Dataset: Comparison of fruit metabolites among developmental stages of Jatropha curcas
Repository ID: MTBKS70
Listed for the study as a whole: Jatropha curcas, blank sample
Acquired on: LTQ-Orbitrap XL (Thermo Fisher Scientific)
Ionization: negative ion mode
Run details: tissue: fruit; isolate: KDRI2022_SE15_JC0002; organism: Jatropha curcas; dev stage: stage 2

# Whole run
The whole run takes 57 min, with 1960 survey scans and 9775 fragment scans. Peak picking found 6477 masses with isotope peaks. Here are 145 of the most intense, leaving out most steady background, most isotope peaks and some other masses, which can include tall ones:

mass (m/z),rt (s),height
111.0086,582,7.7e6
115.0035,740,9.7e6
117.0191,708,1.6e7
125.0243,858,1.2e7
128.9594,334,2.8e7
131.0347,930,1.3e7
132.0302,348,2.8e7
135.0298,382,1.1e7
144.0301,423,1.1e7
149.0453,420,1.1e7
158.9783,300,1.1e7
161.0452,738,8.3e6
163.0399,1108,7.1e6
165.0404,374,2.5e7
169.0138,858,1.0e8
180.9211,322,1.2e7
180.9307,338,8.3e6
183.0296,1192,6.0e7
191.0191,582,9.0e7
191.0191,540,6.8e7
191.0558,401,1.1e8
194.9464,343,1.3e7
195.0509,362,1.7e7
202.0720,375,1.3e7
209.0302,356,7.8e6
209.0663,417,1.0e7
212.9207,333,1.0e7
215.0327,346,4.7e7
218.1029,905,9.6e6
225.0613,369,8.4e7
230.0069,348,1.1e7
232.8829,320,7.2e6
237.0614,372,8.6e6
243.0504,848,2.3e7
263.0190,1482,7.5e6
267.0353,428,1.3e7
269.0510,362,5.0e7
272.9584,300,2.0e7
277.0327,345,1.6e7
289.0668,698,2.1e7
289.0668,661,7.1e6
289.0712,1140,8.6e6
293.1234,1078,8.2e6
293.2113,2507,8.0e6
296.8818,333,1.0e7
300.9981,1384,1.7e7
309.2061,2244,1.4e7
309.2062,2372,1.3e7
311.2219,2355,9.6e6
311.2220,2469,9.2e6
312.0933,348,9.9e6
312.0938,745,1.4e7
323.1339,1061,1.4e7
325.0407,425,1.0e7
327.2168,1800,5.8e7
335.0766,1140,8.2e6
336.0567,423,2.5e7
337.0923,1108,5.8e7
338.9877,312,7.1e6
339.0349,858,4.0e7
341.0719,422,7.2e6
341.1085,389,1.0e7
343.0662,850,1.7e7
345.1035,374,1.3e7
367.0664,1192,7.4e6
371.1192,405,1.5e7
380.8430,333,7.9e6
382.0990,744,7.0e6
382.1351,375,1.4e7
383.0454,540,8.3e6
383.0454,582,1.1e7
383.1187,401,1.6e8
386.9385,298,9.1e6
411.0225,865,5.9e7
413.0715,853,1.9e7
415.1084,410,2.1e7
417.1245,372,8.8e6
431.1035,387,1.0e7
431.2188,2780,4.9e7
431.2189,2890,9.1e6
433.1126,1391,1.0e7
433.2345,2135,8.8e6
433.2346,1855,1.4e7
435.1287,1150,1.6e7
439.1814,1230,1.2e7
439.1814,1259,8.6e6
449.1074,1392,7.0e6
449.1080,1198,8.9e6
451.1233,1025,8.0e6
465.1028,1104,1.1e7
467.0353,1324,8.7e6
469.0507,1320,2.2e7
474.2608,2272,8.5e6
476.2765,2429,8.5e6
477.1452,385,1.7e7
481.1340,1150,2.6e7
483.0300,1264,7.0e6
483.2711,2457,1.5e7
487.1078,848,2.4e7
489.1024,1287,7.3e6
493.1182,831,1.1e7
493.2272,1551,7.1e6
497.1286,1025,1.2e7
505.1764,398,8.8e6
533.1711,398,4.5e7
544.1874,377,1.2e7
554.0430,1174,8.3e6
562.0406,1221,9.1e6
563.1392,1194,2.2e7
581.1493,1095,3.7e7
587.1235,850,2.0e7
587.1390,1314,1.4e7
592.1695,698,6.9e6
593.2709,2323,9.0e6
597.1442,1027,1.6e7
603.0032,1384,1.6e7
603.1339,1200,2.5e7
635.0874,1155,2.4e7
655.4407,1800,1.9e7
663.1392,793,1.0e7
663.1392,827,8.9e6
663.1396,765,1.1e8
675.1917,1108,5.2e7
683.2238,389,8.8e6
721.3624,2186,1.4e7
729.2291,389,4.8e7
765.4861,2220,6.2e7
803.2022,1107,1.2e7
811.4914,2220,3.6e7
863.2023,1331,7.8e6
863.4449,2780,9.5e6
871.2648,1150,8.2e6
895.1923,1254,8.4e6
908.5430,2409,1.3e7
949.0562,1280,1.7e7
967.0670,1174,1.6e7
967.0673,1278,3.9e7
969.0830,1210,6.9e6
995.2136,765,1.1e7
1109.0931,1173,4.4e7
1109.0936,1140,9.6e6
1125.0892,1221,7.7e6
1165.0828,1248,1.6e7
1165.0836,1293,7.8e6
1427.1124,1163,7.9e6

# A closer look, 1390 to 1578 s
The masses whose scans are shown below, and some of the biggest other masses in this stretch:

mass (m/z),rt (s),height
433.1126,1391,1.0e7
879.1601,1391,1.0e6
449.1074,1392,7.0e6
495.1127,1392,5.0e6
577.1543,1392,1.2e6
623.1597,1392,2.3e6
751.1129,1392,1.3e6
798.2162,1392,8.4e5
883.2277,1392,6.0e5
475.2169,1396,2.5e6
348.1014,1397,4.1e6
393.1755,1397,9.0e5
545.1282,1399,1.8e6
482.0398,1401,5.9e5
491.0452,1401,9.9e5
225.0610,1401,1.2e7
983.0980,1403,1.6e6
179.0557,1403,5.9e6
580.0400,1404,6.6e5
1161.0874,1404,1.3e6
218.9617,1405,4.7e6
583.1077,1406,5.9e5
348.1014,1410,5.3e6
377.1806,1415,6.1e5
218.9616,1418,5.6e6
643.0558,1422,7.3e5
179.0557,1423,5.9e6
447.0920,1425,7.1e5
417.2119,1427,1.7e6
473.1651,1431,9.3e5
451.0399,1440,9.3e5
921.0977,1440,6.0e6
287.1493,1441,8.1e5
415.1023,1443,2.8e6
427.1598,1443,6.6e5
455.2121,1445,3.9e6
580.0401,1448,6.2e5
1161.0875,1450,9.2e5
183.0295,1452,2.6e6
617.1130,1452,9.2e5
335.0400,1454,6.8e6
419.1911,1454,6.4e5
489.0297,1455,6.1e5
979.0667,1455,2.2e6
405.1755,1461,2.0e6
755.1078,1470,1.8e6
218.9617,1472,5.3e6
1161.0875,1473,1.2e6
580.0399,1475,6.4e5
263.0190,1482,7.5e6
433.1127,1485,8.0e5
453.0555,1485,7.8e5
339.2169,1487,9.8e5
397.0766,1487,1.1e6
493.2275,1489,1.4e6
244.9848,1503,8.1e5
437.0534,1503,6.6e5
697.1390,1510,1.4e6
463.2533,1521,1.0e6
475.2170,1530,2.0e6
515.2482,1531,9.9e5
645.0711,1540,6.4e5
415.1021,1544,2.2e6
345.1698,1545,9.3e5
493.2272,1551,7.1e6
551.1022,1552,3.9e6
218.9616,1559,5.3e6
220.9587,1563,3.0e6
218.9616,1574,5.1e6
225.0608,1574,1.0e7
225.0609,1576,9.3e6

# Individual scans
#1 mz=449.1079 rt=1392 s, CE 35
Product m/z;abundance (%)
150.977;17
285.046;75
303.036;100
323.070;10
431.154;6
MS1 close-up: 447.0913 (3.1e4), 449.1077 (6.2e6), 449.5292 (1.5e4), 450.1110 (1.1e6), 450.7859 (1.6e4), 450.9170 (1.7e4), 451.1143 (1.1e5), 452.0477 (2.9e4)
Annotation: Best ion formula, uncertain: C21H21O11-.
Structure candidates for C21H22O11 [M-H]-, most likely first: Astilbin, CC1OC(OC2C(=O)c3c(O)cc(O)cc3OC2c2ccc(O)c(O)c2)C(O)C(O)C1O 0.29; not listed 0.71
Peak formulas, by exact mass: m/z 303.036 C11H11O10-; m/z 285.046 C8H13O11-

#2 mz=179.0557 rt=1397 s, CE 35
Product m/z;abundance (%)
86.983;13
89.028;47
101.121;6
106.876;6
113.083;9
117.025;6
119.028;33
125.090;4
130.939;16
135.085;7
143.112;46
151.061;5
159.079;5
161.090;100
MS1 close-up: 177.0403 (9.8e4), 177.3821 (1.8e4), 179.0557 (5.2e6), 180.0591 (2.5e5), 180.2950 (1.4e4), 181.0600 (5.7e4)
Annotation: Best ion formula, uncertain: C6H11O6-. Another ion of the same compound would help confirm this. Some main peaks are unassigned, so the spectrum may be mixed.

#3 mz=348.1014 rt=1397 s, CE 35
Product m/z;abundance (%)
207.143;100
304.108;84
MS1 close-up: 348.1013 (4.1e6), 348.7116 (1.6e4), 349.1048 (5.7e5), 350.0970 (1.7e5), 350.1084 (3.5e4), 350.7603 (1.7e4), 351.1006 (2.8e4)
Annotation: Best ion formula, uncertain: C16H18N3O4S-. A better scan would help confirm this. Some main peaks are unassigned, so the spectrum may be mixed.

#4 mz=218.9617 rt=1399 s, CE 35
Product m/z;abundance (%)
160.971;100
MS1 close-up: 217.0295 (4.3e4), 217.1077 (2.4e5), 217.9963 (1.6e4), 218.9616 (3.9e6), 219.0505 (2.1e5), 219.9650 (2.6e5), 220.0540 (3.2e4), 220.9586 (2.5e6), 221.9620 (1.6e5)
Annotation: Best ion formula, uncertain: C8H5Cl2O3-. Some main peaks are unassigned, so the spectrum may be mixed.

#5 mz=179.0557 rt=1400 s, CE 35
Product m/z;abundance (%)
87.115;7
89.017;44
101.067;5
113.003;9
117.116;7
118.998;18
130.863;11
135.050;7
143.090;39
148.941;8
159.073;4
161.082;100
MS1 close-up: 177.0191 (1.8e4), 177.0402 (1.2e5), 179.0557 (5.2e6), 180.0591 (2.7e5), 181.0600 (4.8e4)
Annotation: Best ion formula, uncertain: C6H11O6-. Another ion of the same compound would help confirm this. Some main peaks are unassigned, so the spectrum may be mixed.

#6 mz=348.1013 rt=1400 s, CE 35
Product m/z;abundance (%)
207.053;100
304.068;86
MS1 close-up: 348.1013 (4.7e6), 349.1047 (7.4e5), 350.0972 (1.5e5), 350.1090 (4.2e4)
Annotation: Tentatively Ampicillin, CC1(C)SC2C(NC(=O)C(N)c3ccccc3)C(=O)N2C1C(=O)O or a related isomer (C16H19N3O4S, [M-H]-). A better scan would help confirm this.

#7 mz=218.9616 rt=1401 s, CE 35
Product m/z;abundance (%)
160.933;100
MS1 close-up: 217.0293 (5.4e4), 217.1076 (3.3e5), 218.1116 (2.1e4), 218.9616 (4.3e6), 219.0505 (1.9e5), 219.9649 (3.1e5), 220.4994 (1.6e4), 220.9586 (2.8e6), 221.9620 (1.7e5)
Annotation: Composition C8H5Cl2O3-; not identified further. A better scan would help confirm this. Some main peaks are unassigned, so the spectrum may be mixed.

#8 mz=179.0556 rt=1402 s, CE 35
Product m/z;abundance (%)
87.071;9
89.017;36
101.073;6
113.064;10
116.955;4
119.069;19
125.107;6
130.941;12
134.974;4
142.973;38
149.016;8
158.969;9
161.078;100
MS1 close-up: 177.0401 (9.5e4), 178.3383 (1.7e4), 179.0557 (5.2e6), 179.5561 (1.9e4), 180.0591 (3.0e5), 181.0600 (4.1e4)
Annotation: Best ion formula, uncertain: C6H11O6-. Another ion of the same compound would help confirm this. Some main peaks are unassigned, so the spectrum may be mixed.

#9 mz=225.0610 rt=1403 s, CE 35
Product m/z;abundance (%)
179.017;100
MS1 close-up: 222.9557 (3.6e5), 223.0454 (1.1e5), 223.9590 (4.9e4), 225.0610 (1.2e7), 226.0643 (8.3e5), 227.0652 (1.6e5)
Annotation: Best ion formula, uncertain: C7H13O8-. A better scan would help confirm this. Some main peaks are unassigned, so the spectrum may be mixed.

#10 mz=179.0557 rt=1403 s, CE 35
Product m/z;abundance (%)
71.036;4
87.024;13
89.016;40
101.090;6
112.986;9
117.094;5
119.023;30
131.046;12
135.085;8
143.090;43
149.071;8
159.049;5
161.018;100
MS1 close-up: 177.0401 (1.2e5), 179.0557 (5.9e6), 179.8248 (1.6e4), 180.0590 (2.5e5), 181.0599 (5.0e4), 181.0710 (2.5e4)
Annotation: Best ion formula, uncertain: C6H11O6-. Another ion of the same compound would help confirm this. Some main peaks are unassigned, so the spectrum may be mixed.

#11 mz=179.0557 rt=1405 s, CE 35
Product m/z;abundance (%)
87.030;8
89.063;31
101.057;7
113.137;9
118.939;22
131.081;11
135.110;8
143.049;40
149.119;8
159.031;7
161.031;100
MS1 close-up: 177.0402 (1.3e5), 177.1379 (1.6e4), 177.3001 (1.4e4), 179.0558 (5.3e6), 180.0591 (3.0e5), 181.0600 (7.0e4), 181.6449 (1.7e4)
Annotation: Best ion formula, uncertain: C6H11O6-. Another ion of the same compound would help confirm this. Some main peaks are unassigned, so the spectrum may be mixed.

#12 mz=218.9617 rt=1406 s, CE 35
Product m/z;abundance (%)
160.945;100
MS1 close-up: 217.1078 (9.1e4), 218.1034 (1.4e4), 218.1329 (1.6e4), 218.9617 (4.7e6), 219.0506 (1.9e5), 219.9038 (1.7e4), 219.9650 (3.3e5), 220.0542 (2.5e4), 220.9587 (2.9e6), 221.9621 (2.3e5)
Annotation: Best ion formula, uncertain: C8H5Cl2O3-. A better scan would help confirm this. Some main peaks are unassigned, so the spectrum may be mixed.

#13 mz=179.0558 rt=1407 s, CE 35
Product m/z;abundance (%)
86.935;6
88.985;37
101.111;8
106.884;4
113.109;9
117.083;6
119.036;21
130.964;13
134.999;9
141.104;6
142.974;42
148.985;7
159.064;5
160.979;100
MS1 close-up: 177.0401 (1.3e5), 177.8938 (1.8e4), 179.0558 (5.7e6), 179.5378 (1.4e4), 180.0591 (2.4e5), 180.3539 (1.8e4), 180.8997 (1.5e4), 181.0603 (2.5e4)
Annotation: Best ion formula, uncertain: C6H11O6-. Another ion of the same compound would help confirm this. Some main peaks are unassigned, so the spectrum may be mixed.

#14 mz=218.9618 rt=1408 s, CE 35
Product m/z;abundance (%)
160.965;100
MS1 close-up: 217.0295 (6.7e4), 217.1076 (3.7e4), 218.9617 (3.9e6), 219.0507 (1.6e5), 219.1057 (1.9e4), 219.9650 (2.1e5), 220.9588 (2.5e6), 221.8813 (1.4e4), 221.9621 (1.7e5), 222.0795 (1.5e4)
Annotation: Best ion formula, uncertain: C8H5Cl2O3-. Some main peaks are unassigned, so the spectrum may be mixed.

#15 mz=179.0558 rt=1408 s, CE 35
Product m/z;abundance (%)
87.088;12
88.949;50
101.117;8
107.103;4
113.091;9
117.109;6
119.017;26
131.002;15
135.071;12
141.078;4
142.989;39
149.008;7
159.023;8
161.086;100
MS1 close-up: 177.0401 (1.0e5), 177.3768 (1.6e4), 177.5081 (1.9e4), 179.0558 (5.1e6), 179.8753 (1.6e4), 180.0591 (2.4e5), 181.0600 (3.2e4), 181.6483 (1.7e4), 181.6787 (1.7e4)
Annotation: Best ion formula, uncertain: C6H11O6-. Another ion of the same compound would help confirm this. Some main peaks are unassigned, so the spectrum may be mixed.

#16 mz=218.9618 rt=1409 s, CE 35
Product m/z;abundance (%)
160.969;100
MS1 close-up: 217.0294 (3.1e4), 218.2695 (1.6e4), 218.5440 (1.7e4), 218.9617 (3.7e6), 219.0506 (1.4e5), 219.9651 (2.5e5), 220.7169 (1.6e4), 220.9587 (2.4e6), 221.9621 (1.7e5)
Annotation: Best ion formula, uncertain: C8H5Cl2O3-. Some main peaks are unassigned, so the spectrum may be mixed.

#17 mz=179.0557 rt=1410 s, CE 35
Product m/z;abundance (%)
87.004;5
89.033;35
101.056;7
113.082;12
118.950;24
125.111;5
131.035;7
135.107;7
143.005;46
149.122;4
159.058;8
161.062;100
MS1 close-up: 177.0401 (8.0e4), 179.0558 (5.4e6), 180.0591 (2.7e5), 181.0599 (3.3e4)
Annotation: Best ion formula, uncertain: C6H11O6-. Another ion of the same compound would help confirm this. Some main peaks are unassigned, so the spectrum may be mixed.

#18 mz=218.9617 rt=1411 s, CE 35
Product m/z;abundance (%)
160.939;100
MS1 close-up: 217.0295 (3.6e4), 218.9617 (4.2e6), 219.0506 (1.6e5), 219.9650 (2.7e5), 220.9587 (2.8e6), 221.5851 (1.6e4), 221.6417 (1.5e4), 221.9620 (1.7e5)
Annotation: Best ion formula, uncertain: C8H5Cl2O3-. Some main peaks are unassigned, so the spectrum may be mixed.

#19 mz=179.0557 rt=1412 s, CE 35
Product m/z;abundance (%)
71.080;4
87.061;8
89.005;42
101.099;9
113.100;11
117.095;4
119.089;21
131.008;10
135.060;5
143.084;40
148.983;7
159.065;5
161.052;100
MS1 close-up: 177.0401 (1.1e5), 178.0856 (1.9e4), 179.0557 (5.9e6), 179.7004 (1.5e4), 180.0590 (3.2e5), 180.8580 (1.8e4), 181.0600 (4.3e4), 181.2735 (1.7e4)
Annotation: Best ion formula, uncertain: C6H11O6-. Another ion of the same compound would help confirm this. Some main peaks are unassigned, so the spectrum may be mixed.

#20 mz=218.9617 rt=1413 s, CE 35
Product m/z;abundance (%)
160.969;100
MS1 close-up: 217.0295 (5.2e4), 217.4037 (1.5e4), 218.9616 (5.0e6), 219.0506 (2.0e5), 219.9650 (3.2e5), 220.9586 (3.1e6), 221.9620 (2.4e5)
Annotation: Best ion formula, uncertain: C8H5Cl2O3-. A better scan would help confirm this. Some main peaks are unassigned, so the spectrum may be mixed.

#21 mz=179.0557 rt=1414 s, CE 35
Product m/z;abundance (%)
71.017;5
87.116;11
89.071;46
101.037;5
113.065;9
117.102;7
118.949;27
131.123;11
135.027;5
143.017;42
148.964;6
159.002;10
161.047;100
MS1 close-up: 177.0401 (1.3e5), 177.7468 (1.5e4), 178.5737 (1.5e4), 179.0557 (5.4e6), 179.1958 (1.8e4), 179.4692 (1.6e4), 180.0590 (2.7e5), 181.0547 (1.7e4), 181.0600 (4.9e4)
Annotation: Best ion formula, uncertain: C6H11O6-. Another ion of the same compound would help confirm this. Some main peaks are unassigned, so the spectrum may be mixed.

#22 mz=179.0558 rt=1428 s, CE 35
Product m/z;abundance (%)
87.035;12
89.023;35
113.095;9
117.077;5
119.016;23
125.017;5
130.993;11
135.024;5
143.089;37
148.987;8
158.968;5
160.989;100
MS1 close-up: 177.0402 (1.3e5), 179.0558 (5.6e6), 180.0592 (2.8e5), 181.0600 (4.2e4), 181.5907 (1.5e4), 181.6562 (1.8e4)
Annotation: Best ion formula, uncertain: C6H11O6-. Another ion of the same compound would help confirm this. Some main peaks are unassigned, so the spectrum may be mixed.

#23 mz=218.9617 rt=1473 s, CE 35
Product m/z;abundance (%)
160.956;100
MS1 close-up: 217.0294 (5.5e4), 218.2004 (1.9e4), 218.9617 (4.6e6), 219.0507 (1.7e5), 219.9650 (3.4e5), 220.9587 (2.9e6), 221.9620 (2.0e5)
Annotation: C8H5Cl2O3-; most likely C8H6Cl2O3 as [M-H]-. No structure assigned.
Structure candidates for C8H6Cl2O3 [M-H]-, most likely first: 2,4-Dichlorophenoxyacetic acid, O=C(O)COc1ccc(Cl)cc1Cl 0.32; 3,4-dichlorophenoxyacetic acid, O=C(O)COc1ccc(Cl)c(Cl)c1 0.12; not listed 0.56
Peak formulas, by exact mass: m/z 160.956 C6H3Cl2O- (loss of C2H2O2)

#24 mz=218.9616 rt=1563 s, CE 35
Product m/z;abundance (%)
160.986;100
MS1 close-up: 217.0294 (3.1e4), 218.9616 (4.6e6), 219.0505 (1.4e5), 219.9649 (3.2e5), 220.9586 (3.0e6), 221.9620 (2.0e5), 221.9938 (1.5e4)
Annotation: Composition C8H5Cl2O3-; not identified further. A better scan would help confirm this. Some main peaks are unassigned, so the spectrum may be mixed.

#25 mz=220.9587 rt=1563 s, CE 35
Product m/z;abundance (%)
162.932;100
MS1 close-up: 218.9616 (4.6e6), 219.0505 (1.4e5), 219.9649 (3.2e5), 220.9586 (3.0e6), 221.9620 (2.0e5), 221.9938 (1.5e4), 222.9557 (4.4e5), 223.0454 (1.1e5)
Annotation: Composition C8H5Cl2O3-; not identified further. What was isolated is the M+2 isotope of that ion.

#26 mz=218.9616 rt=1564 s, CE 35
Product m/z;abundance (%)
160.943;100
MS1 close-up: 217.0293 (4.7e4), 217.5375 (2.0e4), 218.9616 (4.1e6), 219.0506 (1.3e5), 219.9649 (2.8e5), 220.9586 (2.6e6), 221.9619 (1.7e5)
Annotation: Best ion formula, uncertain: C8H5Cl2O3-. A better scan would help confirm this. Some main peaks are unassigned, so the spectrum may be mixed.

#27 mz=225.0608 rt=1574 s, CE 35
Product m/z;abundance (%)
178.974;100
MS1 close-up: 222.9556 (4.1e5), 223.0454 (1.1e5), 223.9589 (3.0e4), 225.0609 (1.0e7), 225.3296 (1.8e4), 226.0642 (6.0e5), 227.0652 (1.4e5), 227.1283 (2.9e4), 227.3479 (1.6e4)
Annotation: Best ion formula, uncertain: C7H13O8-. A better scan would help confirm this. Some main peaks are unassigned, so the spectrum may be mixed.

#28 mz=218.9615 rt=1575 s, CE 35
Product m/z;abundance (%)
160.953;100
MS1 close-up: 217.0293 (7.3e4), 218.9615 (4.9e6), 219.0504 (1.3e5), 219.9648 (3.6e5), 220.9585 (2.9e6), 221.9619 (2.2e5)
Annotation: Tentatively 2,4-Dichlorophenoxyacetic acid, O=C(O)COc1ccc(Cl)cc1Cl (C8H6Cl2O3, [M-H]-). Some main peaks are unassigned, so the spectrum may be mixed.

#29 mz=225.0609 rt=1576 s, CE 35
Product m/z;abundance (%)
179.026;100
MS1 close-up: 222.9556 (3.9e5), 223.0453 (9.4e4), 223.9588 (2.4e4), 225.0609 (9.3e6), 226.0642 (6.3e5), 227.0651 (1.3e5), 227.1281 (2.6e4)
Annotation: Best ion formula, uncertain: C7H13O8-. A better scan would help confirm this. Some main peaks are unassigned, so the spectrum may be mixed.

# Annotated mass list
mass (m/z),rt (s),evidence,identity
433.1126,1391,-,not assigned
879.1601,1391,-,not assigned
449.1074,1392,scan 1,tentatively C21H21O11-
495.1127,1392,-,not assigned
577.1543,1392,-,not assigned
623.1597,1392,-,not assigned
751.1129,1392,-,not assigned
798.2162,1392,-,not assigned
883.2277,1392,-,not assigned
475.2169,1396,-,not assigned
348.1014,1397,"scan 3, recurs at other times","tentatively C16H18N3O4S- (the spectrum may be mixed) (perhaps background, or a peak's tail)"
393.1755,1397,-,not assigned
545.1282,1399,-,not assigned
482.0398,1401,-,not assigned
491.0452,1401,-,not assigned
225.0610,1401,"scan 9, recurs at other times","tentatively C7H13O8- (the spectrum may be mixed) (perhaps background, or a peak's tail)"
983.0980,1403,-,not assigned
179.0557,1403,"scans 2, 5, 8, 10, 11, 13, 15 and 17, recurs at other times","tentatively C6H11O6- (the spectrum may be mixed) (perhaps background, or a peak's tail)"
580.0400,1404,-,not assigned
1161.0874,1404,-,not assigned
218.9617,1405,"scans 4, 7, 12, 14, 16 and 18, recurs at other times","tentatively C8H5Cl2O3- (the spectrum may be mixed) (perhaps background, or a peak's tail)"
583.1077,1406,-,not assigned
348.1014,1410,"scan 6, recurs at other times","tentatively Ampicillin or an isomer, C16H19N3O4S [M-H]- (perhaps background, or a peak's tail)"
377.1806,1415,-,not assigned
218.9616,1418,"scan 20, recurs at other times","tentatively C8H5Cl2O3- (the spectrum may be mixed) (perhaps background, or a peak's tail)"
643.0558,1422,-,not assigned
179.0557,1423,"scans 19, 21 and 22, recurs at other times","tentatively C6H11O6- (the spectrum may be mixed) (perhaps background, or a peak's tail)"
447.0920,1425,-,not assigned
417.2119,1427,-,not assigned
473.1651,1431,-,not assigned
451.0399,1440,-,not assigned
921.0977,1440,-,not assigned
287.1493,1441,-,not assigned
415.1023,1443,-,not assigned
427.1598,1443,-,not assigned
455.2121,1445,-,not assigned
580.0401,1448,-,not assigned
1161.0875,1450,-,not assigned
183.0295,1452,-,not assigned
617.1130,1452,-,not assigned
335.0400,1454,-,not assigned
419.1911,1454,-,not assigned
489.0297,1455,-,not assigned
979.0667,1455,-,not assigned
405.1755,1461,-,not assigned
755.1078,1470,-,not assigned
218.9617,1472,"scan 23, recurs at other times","probably C8H6Cl2O3 [M-H]- (perhaps background, or a peak's tail)"
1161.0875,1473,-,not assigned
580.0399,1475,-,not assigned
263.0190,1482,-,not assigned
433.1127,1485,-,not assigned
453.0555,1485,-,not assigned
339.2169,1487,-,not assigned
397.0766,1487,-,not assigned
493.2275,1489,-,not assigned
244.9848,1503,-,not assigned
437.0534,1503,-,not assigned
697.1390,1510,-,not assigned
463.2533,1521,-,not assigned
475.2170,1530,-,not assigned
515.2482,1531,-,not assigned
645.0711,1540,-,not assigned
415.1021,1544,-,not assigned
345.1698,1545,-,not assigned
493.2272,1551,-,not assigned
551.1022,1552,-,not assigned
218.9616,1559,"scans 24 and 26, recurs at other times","probably C8H5Cl2O3- (the spectrum may be mixed) (perhaps background, or a peak's tail)"
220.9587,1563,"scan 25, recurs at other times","perhaps an isotope peak of C8H5Cl2O3- (perhaps background, or a peak's tail)"
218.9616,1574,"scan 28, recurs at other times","tentatively 2,4-Dichlorophenoxyacetic acid, C8H6Cl2O3 [M-H]- (the spectrum may be mixed) (perhaps background, or a peak's tail)"
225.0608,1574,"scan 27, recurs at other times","tentatively C7H13O8- (the spectrum may be mixed) (perhaps background, or a peak's tail)"
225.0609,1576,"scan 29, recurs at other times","tentatively C7H13O8- (the spectrum may be mixed) (perhaps background, or a peak's tail)"